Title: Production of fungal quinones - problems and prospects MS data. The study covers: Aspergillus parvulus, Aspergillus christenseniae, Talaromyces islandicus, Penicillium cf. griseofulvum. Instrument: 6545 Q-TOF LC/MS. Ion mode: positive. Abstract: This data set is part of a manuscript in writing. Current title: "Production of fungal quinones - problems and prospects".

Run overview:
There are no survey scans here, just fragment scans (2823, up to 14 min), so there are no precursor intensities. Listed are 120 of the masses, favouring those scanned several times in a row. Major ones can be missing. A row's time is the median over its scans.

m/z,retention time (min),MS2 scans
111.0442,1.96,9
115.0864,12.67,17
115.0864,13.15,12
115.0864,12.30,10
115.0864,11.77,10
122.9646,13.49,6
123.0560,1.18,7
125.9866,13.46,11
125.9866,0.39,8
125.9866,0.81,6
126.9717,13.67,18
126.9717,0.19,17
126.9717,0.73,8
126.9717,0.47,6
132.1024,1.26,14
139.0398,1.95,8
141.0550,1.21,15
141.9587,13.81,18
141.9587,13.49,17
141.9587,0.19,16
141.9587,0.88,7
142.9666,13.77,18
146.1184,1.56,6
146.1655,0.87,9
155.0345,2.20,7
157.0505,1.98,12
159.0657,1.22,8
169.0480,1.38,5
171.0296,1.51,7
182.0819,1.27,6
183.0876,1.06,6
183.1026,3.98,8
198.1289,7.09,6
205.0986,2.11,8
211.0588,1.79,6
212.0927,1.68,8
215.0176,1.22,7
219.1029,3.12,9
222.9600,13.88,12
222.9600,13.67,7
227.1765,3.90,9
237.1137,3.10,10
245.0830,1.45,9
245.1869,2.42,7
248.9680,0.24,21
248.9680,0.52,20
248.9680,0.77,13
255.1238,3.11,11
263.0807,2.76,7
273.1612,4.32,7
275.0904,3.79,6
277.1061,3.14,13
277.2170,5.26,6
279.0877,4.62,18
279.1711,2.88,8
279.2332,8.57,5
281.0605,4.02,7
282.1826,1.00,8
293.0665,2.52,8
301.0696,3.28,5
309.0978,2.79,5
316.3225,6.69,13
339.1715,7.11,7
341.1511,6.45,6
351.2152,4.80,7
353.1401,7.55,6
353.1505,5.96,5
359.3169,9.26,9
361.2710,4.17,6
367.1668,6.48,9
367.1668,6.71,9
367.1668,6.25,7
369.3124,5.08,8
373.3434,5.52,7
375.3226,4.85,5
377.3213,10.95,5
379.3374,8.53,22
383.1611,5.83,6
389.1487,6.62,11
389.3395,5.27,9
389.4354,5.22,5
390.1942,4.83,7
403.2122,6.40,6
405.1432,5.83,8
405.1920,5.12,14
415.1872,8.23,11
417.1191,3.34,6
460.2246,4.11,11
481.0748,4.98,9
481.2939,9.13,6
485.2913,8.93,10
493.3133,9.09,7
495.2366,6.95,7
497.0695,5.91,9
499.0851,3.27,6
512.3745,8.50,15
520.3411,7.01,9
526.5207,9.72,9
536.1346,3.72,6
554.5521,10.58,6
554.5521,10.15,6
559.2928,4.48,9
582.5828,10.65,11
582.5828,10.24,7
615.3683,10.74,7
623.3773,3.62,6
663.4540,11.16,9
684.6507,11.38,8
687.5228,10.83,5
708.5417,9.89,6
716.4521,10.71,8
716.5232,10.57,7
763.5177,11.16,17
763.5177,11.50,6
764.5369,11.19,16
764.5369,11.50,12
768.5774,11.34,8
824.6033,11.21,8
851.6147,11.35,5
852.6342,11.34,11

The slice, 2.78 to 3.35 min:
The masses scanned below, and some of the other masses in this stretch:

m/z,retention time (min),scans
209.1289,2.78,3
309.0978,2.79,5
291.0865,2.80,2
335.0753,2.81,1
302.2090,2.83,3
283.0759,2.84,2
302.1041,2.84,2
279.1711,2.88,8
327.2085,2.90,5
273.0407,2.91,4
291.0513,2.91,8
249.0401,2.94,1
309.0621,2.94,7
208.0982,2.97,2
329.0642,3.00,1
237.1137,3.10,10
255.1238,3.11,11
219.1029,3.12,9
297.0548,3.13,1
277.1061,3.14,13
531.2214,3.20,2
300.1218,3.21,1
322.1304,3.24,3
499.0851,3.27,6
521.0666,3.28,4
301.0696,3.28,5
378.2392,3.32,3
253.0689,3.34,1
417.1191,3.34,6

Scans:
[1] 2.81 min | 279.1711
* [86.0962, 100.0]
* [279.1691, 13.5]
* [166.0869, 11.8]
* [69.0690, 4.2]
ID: [M+H]+ of C15H22N2O3; probably H-Ile-Phe, CCC(C)C(N)C(=O)NC(Cc1ccccc1)C(=O)O or a near isomer.
Peaks:
  69.0690 C5H9+
  86.0962 C5H12N+
  166.0869 C9H12NO2+
  279.1691 precursor
Possible structures for C15H22N2O3 [M+H]+ (probability):
  0.35 H-Ile-Phe, CCC(C)C(N)C(=O)NC(Cc1ccccc1)C(=O)O
  0.22 H-Leu-Phe-OH, CC(C)CC(N)C(=O)NC(Cc1ccccc1)C(=O)O
  0.43 not listed

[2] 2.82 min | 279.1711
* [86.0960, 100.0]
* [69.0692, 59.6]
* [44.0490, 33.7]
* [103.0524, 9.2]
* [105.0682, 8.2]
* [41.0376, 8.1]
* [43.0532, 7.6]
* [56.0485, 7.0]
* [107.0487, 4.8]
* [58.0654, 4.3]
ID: Tentative: H-Leu-Phe-OH (C15H22N2O3, [M+H]+), CC(C)CC(N)C(=O)NC(Cc1ccccc1)C(=O)O, or a close isomer.
Peaks:
  41.0376 C3H5+
  43.0532 C3H7+
  44.0490 C2H6N+
  69.0692 C5H9+
  86.0960 C5H12N+
  103.0524 C8H7+

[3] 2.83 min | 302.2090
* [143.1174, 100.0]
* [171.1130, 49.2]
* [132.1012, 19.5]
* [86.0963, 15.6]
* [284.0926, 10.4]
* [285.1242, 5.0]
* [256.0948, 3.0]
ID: Likely formula C14H27N3O4 ([M+H]+, ion C14H28N3O4+).
Peaks:
  86.0963 C5H12N+
  132.1012 C6H14NO2+
  143.1174 C7H15N2O+
  171.1130 C8H15N2O2+
Possible structures for C14H27N3O4 [M+H]+ (probability):
  0.17 Gly-Ile-Ile, CCC(C)C(NC(=O)C(NC(=O)CN)C(C)CC)C(=O)O
  0.05 Gly-Leu-Ile, CCC(C)C(NC(=O)C(CC(C)C)NC(=O)CN)C(=O)O
  0.04 Gly-Ile-Leu, CCC(C)C(NC(=O)CN)C(=O)NC(CC(C)C)C(=O)O
  0.74 not listed

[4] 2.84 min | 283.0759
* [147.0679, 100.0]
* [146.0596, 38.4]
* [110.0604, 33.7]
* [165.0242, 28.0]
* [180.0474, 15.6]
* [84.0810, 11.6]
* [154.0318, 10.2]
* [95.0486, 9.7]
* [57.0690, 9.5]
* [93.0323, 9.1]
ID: Likely formula C12H14N2O4S ([M+H]+, ion C12H15N2O4S+).
Peaks:
  57.0690 C4H9+
  84.0810 C5H10N+
  93.0323 C6H5O+
  95.0486 C6H7O+
  110.0604 C6H8NO+
  146.0596 C9H8NO+
  154.0318 C7H8NOS+
  180.0474 C9H10NOS+

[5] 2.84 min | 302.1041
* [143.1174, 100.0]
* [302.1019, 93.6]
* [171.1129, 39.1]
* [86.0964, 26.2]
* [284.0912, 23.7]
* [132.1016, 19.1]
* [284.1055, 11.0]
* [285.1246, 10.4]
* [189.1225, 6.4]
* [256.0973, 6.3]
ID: Best ion formula, uncertain: C16H16NO5+. This scan alone may not settle the call.

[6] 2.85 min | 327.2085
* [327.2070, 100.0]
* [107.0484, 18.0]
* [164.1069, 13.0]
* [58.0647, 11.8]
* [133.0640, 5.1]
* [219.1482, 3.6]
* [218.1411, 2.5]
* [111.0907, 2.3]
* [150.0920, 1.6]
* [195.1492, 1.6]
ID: Composition C20H27N2O2+; not identified further.
Peaks:
  58.0647 C3H8N+
  107.0484 C7H7O+
  111.0907 C6H11N2+
  133.0640 C9H9O+
  150.0920 C9H12NO+
  164.1069 C10H14NO+
  195.1492 C11H19N2O+
  219.1482 C13H19N2O+
  327.2070 precursor

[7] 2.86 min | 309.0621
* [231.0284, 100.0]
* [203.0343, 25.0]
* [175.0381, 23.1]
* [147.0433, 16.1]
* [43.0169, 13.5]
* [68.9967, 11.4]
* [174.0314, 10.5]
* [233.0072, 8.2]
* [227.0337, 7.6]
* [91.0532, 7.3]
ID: Likely formula C14H12O8 ([M+H]+, ion C14H13O8+).
Peaks:
  43.0169 C2H3O+
  68.9967 C3HO2+
  91.0532 C7H7+
  147.0433 C9H7O2+
  175.0381 C10H7O3+
  203.0343 C11H7O4+
  227.0337 C13H7O4+
  231.0284 C12H7O5+ (loss of C2H6O3)
Possible structures for C14H12O8 [M+H]+ (probability):
  0.35 CC(=O)CC(O)c1coc2cc(O)c(O)c(C(=O)O)c2c1=O
  0.65 not listed

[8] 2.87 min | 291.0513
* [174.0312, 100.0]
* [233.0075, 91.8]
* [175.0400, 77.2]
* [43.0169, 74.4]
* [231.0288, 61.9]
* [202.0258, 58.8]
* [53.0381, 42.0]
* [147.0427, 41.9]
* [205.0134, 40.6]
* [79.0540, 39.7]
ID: Comes out with scan 7, and together they fit one molecule, C14H12O8, as [M+H]+ there and [M+H-H2O]+ here. So this ion is probably C14H11O7+.
Peaks:
  43.0169 C2H3O+
  53.0381 C4H5+
  79.0540 C6H7+
  147.0427 C9H7O2+
  231.0288 C12H7O5+ (loss of C2H4O2)

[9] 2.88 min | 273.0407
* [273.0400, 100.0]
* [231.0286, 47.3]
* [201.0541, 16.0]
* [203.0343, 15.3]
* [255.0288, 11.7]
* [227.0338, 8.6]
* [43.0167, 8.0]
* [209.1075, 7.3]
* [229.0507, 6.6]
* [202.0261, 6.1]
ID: Elutes with scan 7, and the two masses fit one molecule, C14H12O8, as [M+H]+ there and [M+H-2H2O]+ here. So this ion is probably C14H9O6+.
Peaks:
  43.0167 C2H3O+
  201.0541 C12H9O3+ (loss of C2O3)
  203.0343 C11H7O4+ (loss of C3H2O2)
  227.0338 C13H7O4+ (loss of CH2O2)
  229.0507 C13H9O4+ (loss of CO2)
  231.0286 C12H7O5+ (loss of C2H2O)
  273.0400 precursor

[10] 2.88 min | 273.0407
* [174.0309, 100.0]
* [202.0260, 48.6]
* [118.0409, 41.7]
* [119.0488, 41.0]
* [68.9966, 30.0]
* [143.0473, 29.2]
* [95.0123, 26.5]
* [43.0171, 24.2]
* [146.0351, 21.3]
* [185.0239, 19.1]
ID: Comes out with scan 7, and together they fit one molecule, C14H12O8, as [M+H]+ there and [M+H-2H2O]+ here. The ion is then C14H9O6+.
Peaks:
  43.0171 C2H3O+
  68.9966 C3HO2+
  95.0123 C5H3O2+
  143.0473 C10H7O+

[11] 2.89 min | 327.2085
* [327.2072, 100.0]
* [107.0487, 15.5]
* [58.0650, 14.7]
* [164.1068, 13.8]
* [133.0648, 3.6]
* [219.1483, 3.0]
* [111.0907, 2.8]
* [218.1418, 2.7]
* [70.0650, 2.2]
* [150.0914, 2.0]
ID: Composition C20H27N2O2+; not identified further.
Peaks:
  58.0650 C3H8N+
  70.0650 C4H8N+
  107.0487 C7H7O+
  111.0907 C6H11N2+
  133.0648 C9H9O+
  150.0914 C9H12NO+
  164.1068 C10H14NO+
  219.1483 C13H19N2O+
  327.2072 precursor

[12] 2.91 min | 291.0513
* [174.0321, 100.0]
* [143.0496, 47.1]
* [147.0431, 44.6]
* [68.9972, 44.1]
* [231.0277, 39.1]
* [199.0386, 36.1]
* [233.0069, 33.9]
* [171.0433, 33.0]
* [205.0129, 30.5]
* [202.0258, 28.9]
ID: Elutes with scan 7, and together they fit one molecule, C14H12O8, as [M+H]+ there and [M+H-H2O]+ here. The ion is then C14H11O7+.
Peaks:
  68.9972 C3HO2+
  143.0496 C10H7O+
  147.0431 C9H7O2+
  171.0433 C11H7O2+
  199.0386 C12H7O3+ (loss of C2H4O4)
  231.0277 C12H7O5+ (loss of C2H4O2)

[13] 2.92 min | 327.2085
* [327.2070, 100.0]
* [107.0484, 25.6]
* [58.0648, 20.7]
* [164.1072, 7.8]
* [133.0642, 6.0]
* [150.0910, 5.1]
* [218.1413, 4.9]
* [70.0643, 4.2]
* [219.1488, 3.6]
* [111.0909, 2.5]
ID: Likely formula C20H26N2O2 ([M+H]+, ion C20H27N2O2+).
Peaks:
  58.0648 C3H8N+
  70.0643 C4H8N+
  107.0484 C7H7O+
  111.0909 C6H11N2+
  133.0642 C9H9O+
  150.0910 C9H12NO+
  164.1072 C10H14NO+
  219.1488 C13H19N2O+
  327.2070 precursor
Possible structures for C20H26N2O2 [M+H]+ (probability):
  0.24 CN1CC(Cc2ccc(O)cc2)N(C)CC1Cc1ccc(O)cc1
  0.76 not listed

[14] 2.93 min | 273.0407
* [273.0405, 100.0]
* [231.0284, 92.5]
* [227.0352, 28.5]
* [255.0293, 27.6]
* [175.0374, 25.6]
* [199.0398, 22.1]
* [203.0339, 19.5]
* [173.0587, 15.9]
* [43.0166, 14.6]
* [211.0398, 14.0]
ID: Elutes with scan 7, and together they fit one molecule, C14H12O8, as [M+H]+ there and [M+H-2H2O]+ here. So this ion is probably C14H9O6+.
Peaks:
  43.0166 C2H3O+
  173.0587 C11H9O2+ (loss of C3O4)
  175.0374 C10H7O3+ (loss of C4H2O3)
  199.0398 C12H7O3+ (loss of C2H2O3)
  203.0339 C11H7O4+ (loss of C3H2O2)
  211.0398 C13H7O3+ (loss of CH2O3)
  231.0284 C12H7O5+ (loss of C2H2O)
  273.0405 precursor

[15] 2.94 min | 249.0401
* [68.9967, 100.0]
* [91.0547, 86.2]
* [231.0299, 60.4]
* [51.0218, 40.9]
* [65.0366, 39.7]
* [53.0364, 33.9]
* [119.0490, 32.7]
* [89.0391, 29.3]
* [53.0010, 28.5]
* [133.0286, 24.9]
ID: Best ion formula, uncertain: C12H9O6+.
Peaks:
  51.0218 C4H3+
  53.0010 C3HO+
  68.9967 C3HO2+
  89.0391 C7H5+
  119.0490 C8H7O+
  133.0286 C8H5O2+
  231.0299 C12H7O5+ (loss of H2O)

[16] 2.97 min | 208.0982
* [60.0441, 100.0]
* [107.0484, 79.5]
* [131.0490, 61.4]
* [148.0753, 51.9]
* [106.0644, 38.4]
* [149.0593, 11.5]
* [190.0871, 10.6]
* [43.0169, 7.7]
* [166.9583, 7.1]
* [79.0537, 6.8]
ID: [M+H]+ of C11H13NO3; best candidate, uncertain: 3-acetamido-3-phenylpropanoic acid, CC(=O)NC(CC(=O)O)c1ccccc1.
Peaks:
  43.0169 C2H3O+
  60.0441 C2H6NO+
  79.0537 C6H7+
  106.0644 C7H8N+
  107.0484 C7H7O+
  131.0490 C9H7O+ (loss of C2H7NO2)
  148.0753 C9H10NO+ (loss of C2H4O2)
  149.0593 C9H9O2+ (loss of C2H5NO)
  190.0871 C11H12NO2+ (loss of H2O)
Possible structures for C11H13NO3 [M+H]+ (probability):
  0.62 3-acetamido-3-phenylpropanoic acid, CC(=O)NC(CC(=O)O)c1ccccc1
  0.38 not listed

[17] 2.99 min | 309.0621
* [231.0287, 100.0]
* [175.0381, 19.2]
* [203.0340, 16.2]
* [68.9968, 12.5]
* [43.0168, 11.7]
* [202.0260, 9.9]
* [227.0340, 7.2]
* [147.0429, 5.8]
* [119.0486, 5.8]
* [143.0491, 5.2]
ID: Likely formula C14H12O8 ([M+H]+, ion C14H13O8+).
Peaks:
  43.0168 C2H3O+
  68.9968 C3HO2+
  119.0486 C8H7O+
  143.0491 C10H7O+
  147.0429 C9H7O2+
  175.0381 C10H7O3+
  203.0340 C11H7O4+
  227.0340 C13H7O4+
  231.0287 C12H7O5+ (loss of C2H6O3)
Possible structures for C14H12O8 [M+H]+ (probability):
  0.35 CC(=O)CC(O)c1coc2cc(O)c(O)c(C(=O)O)c2c1=O
  0.65 not listed

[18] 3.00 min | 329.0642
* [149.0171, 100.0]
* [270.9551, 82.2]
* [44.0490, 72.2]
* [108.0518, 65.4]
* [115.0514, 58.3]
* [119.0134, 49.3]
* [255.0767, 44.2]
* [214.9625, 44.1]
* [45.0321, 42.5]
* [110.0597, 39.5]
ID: By mass alone: 45.0321 C2H5O+, 44.0490 C2H6N+. No formula scored well. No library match.

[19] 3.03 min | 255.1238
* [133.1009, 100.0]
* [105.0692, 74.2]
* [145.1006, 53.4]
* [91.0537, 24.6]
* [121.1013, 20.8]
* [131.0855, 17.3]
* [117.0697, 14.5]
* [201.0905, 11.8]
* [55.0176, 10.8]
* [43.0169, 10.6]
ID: Likely formula C13H18O5 ([M+H]+, ion C13H19O5+).
Peaks:
  43.0169 C2H3O+
  55.0176 C3H3O+
  91.0537 C7H7+
  105.0692 C8H9+
  117.0697 C9H9+
  121.1013 C9H13+
  131.0855 C10H11+
  133.1009 C10H13+
  145.1006 C11H13+
  201.0905 C13H13O2+ (loss of 3 H2O)

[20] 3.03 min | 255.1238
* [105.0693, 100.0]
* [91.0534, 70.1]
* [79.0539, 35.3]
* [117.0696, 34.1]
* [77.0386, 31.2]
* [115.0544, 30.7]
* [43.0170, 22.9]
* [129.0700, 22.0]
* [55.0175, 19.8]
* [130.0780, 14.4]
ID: Likely formula C13H18O5 ([M+H]+, ion C13H19O5+).
Peaks:
  43.0170 C2H3O+
  55.0175 C3H3O+
  77.0386 C6H5+
  79.0539 C6H7+
  91.0534 C7H7+
  105.0693 C8H9+
  115.0544 C9H7+
  117.0696 C9H9+
  129.0700 C10H9+

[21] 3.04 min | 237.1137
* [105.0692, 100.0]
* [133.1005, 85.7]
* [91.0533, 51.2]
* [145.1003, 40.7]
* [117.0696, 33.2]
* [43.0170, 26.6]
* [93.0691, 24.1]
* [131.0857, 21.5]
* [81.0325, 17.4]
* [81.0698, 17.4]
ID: Elutes with scan 19, and the two masses fit one molecule, C13H18O5, as [M+H]+ there and [M+H-H2O]+ here. The ion is then C13H17O4+.
Peaks:
  43.0170 C2H3O+
  81.0325 C5H5O+
  81.0698 C6H9+
  91.0533 C7H7+
  93.0691 C7H9+
  105.0692 C8H9+
  117.0696 C9H9+
  131.0857 C10H11+
  133.1005 C10H13+
  145.1003 C11H13+ (loss of C2H4O4)

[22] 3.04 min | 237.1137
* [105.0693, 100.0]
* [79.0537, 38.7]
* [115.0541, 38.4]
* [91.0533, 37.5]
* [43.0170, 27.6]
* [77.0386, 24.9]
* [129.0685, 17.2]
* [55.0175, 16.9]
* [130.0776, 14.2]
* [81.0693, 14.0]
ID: Comes out with scan 19, and the two masses fit one molecule, C13H18O5, as [M+H]+ there and [M+H-H2O]+ here. So this ion is probably C13H17O4+.
Peaks:
  43.0170 C2H3O+
  55.0175 C3H3O+
  77.0386 C6H5+
  79.0537 C6H7+
  81.0693 C6H9+
  91.0533 C7H7+
  105.0693 C8H9+
  115.0541 C9H7+
  129.0685 C10H9+

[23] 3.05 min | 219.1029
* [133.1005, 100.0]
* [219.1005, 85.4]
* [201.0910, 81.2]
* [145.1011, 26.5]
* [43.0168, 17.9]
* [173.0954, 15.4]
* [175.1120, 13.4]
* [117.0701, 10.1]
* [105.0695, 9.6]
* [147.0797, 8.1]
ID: Appears at about the same time as scan 19, and the two masses fit one molecule, C13H18O5, as [M+H]+ there and [M+H-2H2O]+ here. That would make the ion C13H15O3+.
Peaks:
  43.0168 C2H3O+
  105.0695 C8H9+
  117.0701 C9H9+
  133.1005 C10H13+ (loss of C3H2O3)
  145.1011 C11H13+ (loss of C2H2O3)
  147.0797 C10H11O+ (loss of C3H4O2)
  173.0954 C12H13O+ (loss of CH2O2)
  175.1120 C12H15O+ (loss of CO2)
  201.0910 C13H13O2+ (loss of H2O)
  219.1005 precursor

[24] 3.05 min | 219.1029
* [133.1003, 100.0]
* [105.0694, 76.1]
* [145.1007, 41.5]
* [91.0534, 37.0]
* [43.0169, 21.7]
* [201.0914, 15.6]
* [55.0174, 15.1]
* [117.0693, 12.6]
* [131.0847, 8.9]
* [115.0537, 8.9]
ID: Comes out with scan 19, and the two masses fit one molecule, C13H18O5, as [M+H]+ there and [M+H-2H2O]+ here. The ion is then C13H15O3+.
Peaks:
  43.0169 C2H3O+
  55.0174 C3H3O+
  91.0534 C7H7+
  105.0694 C8H9+
  115.0537 C9H7+
  117.0693 C9H9+
  131.0847 C10H11+ (loss of C3H4O3)
  133.1003 C10H13+ (loss of C3H2O3)
  145.1007 C11H13+ (loss of C2H2O3)
  201.0914 C13H13O2+ (loss of H2O)

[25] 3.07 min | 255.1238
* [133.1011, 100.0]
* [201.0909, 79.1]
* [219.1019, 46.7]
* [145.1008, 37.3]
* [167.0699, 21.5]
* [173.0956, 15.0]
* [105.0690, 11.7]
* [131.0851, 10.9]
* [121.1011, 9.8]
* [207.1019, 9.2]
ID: Likely formula C13H18O5 ([M+H]+, ion C13H19O5+).
Peaks:
  105.0690 C8H9+
  121.1011 C9H13+
  131.0851 C10H11+
  133.1011 C10H13+
  145.1008 C11H13+
  167.0699 C9H11O3+ (loss of C4H8O2)
  173.0956 C12H13O+
  201.0909 C13H13O2+ (loss of 3 H2O)
  207.1019 C12H15O3+ (loss of CH4O2)
  219.1019 C13H15O3+ (loss of 2 H2O)

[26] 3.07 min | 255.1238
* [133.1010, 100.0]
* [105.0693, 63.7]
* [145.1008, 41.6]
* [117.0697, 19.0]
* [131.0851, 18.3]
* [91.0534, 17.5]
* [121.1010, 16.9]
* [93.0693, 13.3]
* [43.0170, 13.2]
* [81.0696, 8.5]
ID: Likely formula C13H18O5 ([M+H]+, ion C13H19O5+).
Peaks:
  43.0170 C2H3O+
  81.0696 C6H9+
  91.0534 C7H7+
  93.0693 C7H9+
  105.0693 C8H9+
  117.0697 C9H9+
  121.1010 C9H13+
  131.0851 C10H11+
  133.1010 C10H13+
  145.1008 C11H13+

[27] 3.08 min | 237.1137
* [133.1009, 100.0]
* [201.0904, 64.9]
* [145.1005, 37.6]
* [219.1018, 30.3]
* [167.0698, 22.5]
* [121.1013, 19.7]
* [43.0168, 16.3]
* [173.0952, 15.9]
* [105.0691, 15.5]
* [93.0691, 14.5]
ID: Appears at about the same time as scan 19, and together they fit one molecule, C13H18O5, as [M+H]+ there and [M+H-H2O]+ here. The ion is then C13H17O4+.
Peaks:
  43.0168 C2H3O+
  93.0691 C7H9+
  105.0691 C8H9+
  121.1013 C9H13+
  133.1009 C10H13+
  145.1005 C11H13+ (loss of C2H4O4)
  167.0698 C9H11O3+ (loss of C4H6O)
  173.0952 C12H13O+ (loss of CH2O2 + H2O)
  201.0904 C13H13O2+ (loss of 2 H2O)
  219.1018 C13H15O3+ (loss of H2O)

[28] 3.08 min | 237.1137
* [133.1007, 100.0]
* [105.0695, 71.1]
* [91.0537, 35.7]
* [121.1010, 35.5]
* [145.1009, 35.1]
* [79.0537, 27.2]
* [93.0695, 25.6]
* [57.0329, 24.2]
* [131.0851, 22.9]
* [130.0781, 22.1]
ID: Elutes with scan 19, and together they fit one molecule, C13H18O5, as [M+H]+ there and [M+H-H2O]+ here. That would make the ion C13H17O4+.
Peaks:
  79.0537 C6H7+
  91.0537 C7H7+
  93.0695 C7H9+
  105.0695 C8H9+
  121.1010 C9H13+
  131.0851 C10H11+
  133.1007 C10H13+
  145.1009 C11H13+ (loss of C2H4O4)

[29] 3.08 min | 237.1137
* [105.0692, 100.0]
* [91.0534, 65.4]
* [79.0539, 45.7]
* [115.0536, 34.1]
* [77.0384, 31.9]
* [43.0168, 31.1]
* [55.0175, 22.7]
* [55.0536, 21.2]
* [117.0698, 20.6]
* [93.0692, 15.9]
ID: Elutes with scan 19, and together they fit one molecule, C13H18O5, as [M+H]+ there and [M+H-H2O]+ here. That would make the ion C13H17O4+.
Peaks:
  43.0168 C2H3O+
  55.0536 C4H7+
  77.0384 C6H5+
  79.0539 C6H7+
  91.0534 C7H7+
  93.0692 C7H9+
  105.0692 C8H9+
  115.0536 C9H7+
  117.0698 C9H9+

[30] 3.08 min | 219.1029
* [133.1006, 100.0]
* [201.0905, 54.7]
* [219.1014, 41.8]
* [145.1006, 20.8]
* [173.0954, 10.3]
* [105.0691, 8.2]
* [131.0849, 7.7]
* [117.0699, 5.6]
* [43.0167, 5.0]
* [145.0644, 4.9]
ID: Comes out with scan 19, and together they fit one molecule, C13H18O5, as [M+H]+ there and [M+H-2H2O]+ here. So this ion is probably C13H15O3+.
Peaks:
  43.0167 C2H3O+
  105.0691 C8H9+
  117.0699 C9H9+
  131.0849 C10H11+ (loss of C3H4O3)
  133.1006 C10H13+ (loss of C3H2O3)
  145.0644 C10H9O+ (loss of C3H6O2)
  145.1006 C11H13+ (loss of C2H2O3)
  173.0954 C12H13O+ (loss of CH2O2)
  201.0905 C13H13O2+ (loss of H2O)
  219.1014 precursor

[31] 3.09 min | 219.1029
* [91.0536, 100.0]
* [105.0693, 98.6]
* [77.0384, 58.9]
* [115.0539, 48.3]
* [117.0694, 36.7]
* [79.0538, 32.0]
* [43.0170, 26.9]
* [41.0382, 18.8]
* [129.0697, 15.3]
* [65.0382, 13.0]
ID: Elutes with scan 19, and together they fit one molecule, C13H18O5, as [M+H]+ there and [M+H-2H2O]+ here. So this ion is probably C13H15O3+.
Peaks:
  41.0382 C3H5+
  43.0170 C2H3O+
  65.0382 C5H5+
  77.0384 C6H5+
  79.0538 C6H7+
  91.0536 C7H7+
  105.0693 C8H9+
  115.0539 C9H7+
  117.0694 C9H9+
  129.0697 C10H9+ (loss of C3H6O3)

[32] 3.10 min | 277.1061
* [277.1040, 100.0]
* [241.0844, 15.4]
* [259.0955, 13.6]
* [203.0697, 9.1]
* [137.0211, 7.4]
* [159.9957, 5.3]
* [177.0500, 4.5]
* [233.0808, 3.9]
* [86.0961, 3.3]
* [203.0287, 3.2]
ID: Elutes with scan 19, and the two masses fit one molecule, C13H18O5, as [M+H]+ there and [M+Na]+ here. Going by this scan only: Losses from the precursor: 2 H2O to 241.0844. By mass alone: 86.0961 C5H12N+. Often a marker: 86.0961 (leucine or isoleucine immonium); isomers are possible. No formula scored well. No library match.

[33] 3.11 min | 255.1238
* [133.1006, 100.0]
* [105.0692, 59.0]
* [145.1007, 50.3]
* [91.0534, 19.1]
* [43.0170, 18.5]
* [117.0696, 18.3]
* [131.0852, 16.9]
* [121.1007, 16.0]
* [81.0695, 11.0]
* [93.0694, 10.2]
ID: Likely formula C13H18O5 ([M+H]+, ion C13H19O5+).
Peaks:
  43.0170 C2H3O+
  81.0695 C6H9+
  91.0534 C7H7+
  93.0694 C7H9+
  105.0692 C8H9+
  117.0696 C9H9+
  121.1007 C9H13+
  131.0852 C10H11+
  133.1006 C10H13+
  145.1007 C11H13+

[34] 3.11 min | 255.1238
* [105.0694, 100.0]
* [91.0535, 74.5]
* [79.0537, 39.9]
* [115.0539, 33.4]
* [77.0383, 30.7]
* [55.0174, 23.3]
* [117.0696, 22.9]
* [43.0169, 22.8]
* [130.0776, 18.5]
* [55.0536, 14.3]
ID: Likely formula C13H18O5 ([M+H]+, ion C13H19O5+).
Peaks:
  43.0169 C2H3O+
  55.0174 C3H3O+
  55.0536 C4H7+
  77.0383 C6H5+
  79.0537 C6H7+
  91.0535 C7H7+
  105.0694 C8H9+
  115.0539 C9H7+
  117.0696 C9H9+

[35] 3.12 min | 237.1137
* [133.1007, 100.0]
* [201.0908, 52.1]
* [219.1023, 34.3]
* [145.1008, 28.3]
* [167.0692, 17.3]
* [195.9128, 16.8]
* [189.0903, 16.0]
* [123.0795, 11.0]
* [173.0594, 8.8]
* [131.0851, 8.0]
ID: Elutes with scan 19, and the two masses fit one molecule, C13H18O5, as [M+H]+ there and [M+H-H2O]+ here. That would make the ion C13H17O4+.
Peaks:
  123.0795 C8H11O+
  131.0851 C10H11+
  133.1007 C10H13+
  145.1008 C11H13+ (loss of C2H4O4)
  167.0692 C9H11O3+ (loss of C4H6O)
  173.0594 C11H9O2+
  189.0903 C12H13O2+ (loss of CH4O2)
  201.0908 C13H13O2+ (loss of 2 H2O)
  219.1023 C13H15O3+ (loss of H2O)

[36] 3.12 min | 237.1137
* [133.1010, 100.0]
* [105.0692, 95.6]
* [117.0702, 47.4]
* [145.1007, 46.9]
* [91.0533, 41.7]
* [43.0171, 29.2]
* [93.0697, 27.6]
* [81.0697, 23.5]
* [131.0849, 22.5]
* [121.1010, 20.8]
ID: Appears at about the same time as scan 19, and together they fit one molecule, C13H18O5, as [M+H]+ there and [M+H-H2O]+ here. The ion is then C13H17O4+.
Peaks:
  43.0171 C2H3O+
  81.0697 C6H9+
  91.0533 C7H7+
  93.0697 C7H9+
  105.0692 C8H9+
  117.0702 C9H9+
  121.1010 C9H13+
  131.0849 C10H11+
  133.1010 C10H13+
  145.1007 C11H13+ (loss of C2H4O4)

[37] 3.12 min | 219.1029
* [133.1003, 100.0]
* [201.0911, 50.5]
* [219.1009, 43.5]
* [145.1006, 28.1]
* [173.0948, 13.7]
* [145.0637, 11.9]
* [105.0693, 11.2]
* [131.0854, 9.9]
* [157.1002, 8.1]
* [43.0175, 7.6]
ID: Appears at about the same time as scan 19, and the two masses fit one molecule, C13H18O5, as [M+H]+ there and [M+H-2H2O]+ here. That would make the ion C13H15O3+.
Peaks:
  43.0175 C2H3O+
  105.0693 C8H9+
  131.0854 C10H11+ (loss of C3H4O3)
  133.1003 C10H13+ (loss of C3H2O3)
  145.0637 C10H9O+ (loss of C3H6O2)
  145.1006 C11H13+ (loss of C2H2O3)
  157.1002 C12H13+ (loss of CH2O3)
  173.0948 C12H13O+ (loss of CH2O2)
  201.0911 C13H13O2+ (loss of H2O)
  219.1009 precursor

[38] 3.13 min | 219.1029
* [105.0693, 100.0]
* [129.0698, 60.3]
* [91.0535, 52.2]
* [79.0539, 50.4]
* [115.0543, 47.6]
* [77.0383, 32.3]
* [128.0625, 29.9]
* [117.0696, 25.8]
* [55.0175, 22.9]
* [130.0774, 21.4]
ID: Appears at about the same time as scan 19, and together they fit one molecule, C13H18O5, as [M+H]+ there and [M+H-2H2O]+ here. The ion is then C13H15O3+.
Peaks:
  55.0175 C3H3O+
  77.0383 C6H5+
  79.0539 C6H7+
  91.0535 C7H7+
  105.0693 C8H9+
  115.0543 C9H7+
  117.0696 C9H9+
  129.0698 C10H9+ (loss of C3H6O3)

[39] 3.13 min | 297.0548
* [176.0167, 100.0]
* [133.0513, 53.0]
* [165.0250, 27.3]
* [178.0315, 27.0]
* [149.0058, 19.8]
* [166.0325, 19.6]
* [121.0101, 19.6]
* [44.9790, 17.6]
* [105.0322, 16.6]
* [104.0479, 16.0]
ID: Likely formula C12H12N2O5S ([M+H]+, ion C12H13N2O5S+). Likely class: Carboxylic acids and derivatives.
Peaks:
  44.9790 CHS+
  104.0479 C7H6N+
  105.0322 C7H5O+
  121.0101 C7H5S+
  149.0058 C8H5OS+
  166.0325 C8H8NOS+
  176.0167 C9H6NOS+
  178.0315 C9H8NOS+
Possible structures for C12H12N2O5S [M+H]+ (probability):
  0.07 NC(Cc1cc(O)c2c(c1)SCC(C(=O)O)=N2)C(=O)O
  0.04 O=C(O)CNC(=O)C(O)Cc1cc(O)c2ncsc2c1 (in silico)
  0.04 O=CCNC(=O)OCCc1ccc(O)c2[nH]c(=O)sc12
  0.85 not listed

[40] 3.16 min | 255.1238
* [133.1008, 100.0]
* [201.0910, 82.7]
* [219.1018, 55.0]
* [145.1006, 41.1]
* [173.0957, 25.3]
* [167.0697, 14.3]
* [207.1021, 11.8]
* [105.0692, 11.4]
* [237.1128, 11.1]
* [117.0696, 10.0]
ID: Likely formula C13H18O5 ([M+H]+, ion C13H19O5+).
Peaks:
  105.0692 C8H9+
  117.0696 C9H9+
  133.1008 C10H13+
  145.1006 C11H13+
  167.0697 C9H11O3+ (loss of C4H8O2)
  173.0957 C12H13O+
  201.0910 C13H13O2+ (loss of 3 H2O)
  207.1021 C12H15O3+ (loss of CH4O2)
  219.1018 C13H15O3+ (loss of 2 H2O)
  237.1128 C13H17O4+ (loss of H2O)

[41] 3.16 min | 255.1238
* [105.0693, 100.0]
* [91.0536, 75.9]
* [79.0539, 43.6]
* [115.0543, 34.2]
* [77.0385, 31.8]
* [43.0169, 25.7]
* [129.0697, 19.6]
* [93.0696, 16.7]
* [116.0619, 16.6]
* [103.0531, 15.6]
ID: Likely formula C13H18O5 ([M+H]+, ion C13H19O5+).
Peaks:
  43.0169 C2H3O+
  77.0385 C6H5+
  79.0539 C6H7+
  91.0536 C7H7+
  93.0696 C7H9+
  103.0531 C8H7+
  105.0693 C8H9+
  115.0543 C9H7+
  129.0697 C10H9+

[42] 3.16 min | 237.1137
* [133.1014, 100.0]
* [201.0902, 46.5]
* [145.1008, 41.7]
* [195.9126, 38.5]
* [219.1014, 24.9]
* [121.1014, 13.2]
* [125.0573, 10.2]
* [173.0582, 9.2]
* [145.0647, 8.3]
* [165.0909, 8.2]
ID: Appears at about the same time as scan 19, and the two masses fit one molecule, C13H18O5, as [M+H]+ there and [M+H-H2O]+ here. The ion is then C13H17O4+.
Peaks:
  121.1014 C9H13+
  133.1014 C10H13+
  145.0647 C10H9O+ (loss of C3H8O3)
  145.1008 C11H13+ (loss of C2H4O4)
  165.0909 C10H13O2+ (loss of C3H4O2)
  173.0582 C11H9O2+
  201.0902 C13H13O2+ (loss of 2 H2O)
  219.1014 C13H15O3+ (loss of H2O)

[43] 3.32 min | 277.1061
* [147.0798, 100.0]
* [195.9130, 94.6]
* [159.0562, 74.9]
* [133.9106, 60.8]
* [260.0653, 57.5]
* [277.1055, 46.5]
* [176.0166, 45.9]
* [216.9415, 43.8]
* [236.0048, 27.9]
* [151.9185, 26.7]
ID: This mass peaks at the same time as that of scan 19, and together they fit one molecule, C13H18O5, as [M+H]+ there and [M+Na]+ here. Without that clue: Best ion formula, uncertain: C15H17O5+. This scan alone may not settle the call. Some main peaks are unassigned, so the spectrum may be mixed.

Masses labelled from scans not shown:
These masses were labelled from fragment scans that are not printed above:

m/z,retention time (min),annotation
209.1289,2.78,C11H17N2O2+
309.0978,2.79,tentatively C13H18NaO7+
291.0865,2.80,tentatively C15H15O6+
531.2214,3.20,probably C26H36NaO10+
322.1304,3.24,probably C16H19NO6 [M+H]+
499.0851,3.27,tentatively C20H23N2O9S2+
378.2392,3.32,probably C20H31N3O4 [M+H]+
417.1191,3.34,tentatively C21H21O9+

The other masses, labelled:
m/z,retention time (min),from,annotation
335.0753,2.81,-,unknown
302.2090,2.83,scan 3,probably C14H27N3O4 [M+H]+
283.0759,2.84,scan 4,probably C12H14N2O4S [M+H]+
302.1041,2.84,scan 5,tentatively C16H16NO5+
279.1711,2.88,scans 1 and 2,"likely H-Ile-Phe or an isomer, C15H22N2O3 [M+H]+"
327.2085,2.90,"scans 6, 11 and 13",probably C20H26N2O2 [M+H]+
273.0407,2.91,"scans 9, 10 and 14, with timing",probably [M+H-2H2O]+ of the molecule that gives 309.0621 (C14H12O8)
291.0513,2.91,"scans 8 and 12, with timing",probably [M+H-H2O]+ of the molecule that gives 309.0621 (C14H12O8)
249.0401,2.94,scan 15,tentatively C12H9O6+
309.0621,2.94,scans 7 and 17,probably C14H12O8 [M+H]+
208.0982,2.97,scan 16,"tentatively 3-acetamido-3-phenylpropanoic acid, C11H13NO3 [M+H]+"
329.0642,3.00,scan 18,unknown
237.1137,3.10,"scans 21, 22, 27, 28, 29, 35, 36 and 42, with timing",probably [M+H-H2O]+ of the molecule that gives 255.1238 (C13H18O5)
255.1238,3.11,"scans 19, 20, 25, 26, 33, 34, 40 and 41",probably C13H18O5 [M+H]+
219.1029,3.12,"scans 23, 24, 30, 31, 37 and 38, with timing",probably [M+H-2H2O]+ of the molecule that gives 255.1238 (C13H18O5)
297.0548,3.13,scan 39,probably C12H12N2O5S [M+H]+
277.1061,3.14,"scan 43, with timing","tentatively C15H17O5+ (the spectrum may be mixed), though it may just be [M+Na]+ of the molecule that gives 255.1238 (C13H18O5)"
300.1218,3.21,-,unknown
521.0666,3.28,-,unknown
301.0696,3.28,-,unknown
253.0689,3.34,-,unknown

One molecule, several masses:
- At 2.94 min, 3 masses probably come from one molecule, C14H12O8: 309.0621 [M+H]+, 291.0513 [M+H-H2O]+ and 273.0407 [M+H-2H2O]+.
- At 3.11 min, 3 masses probably come from one molecule, C13H18O5: 255.1238 [M+H]+, 237.1137 [M+H-H2O]+ and 219.1029 [M+H-2H2O]+.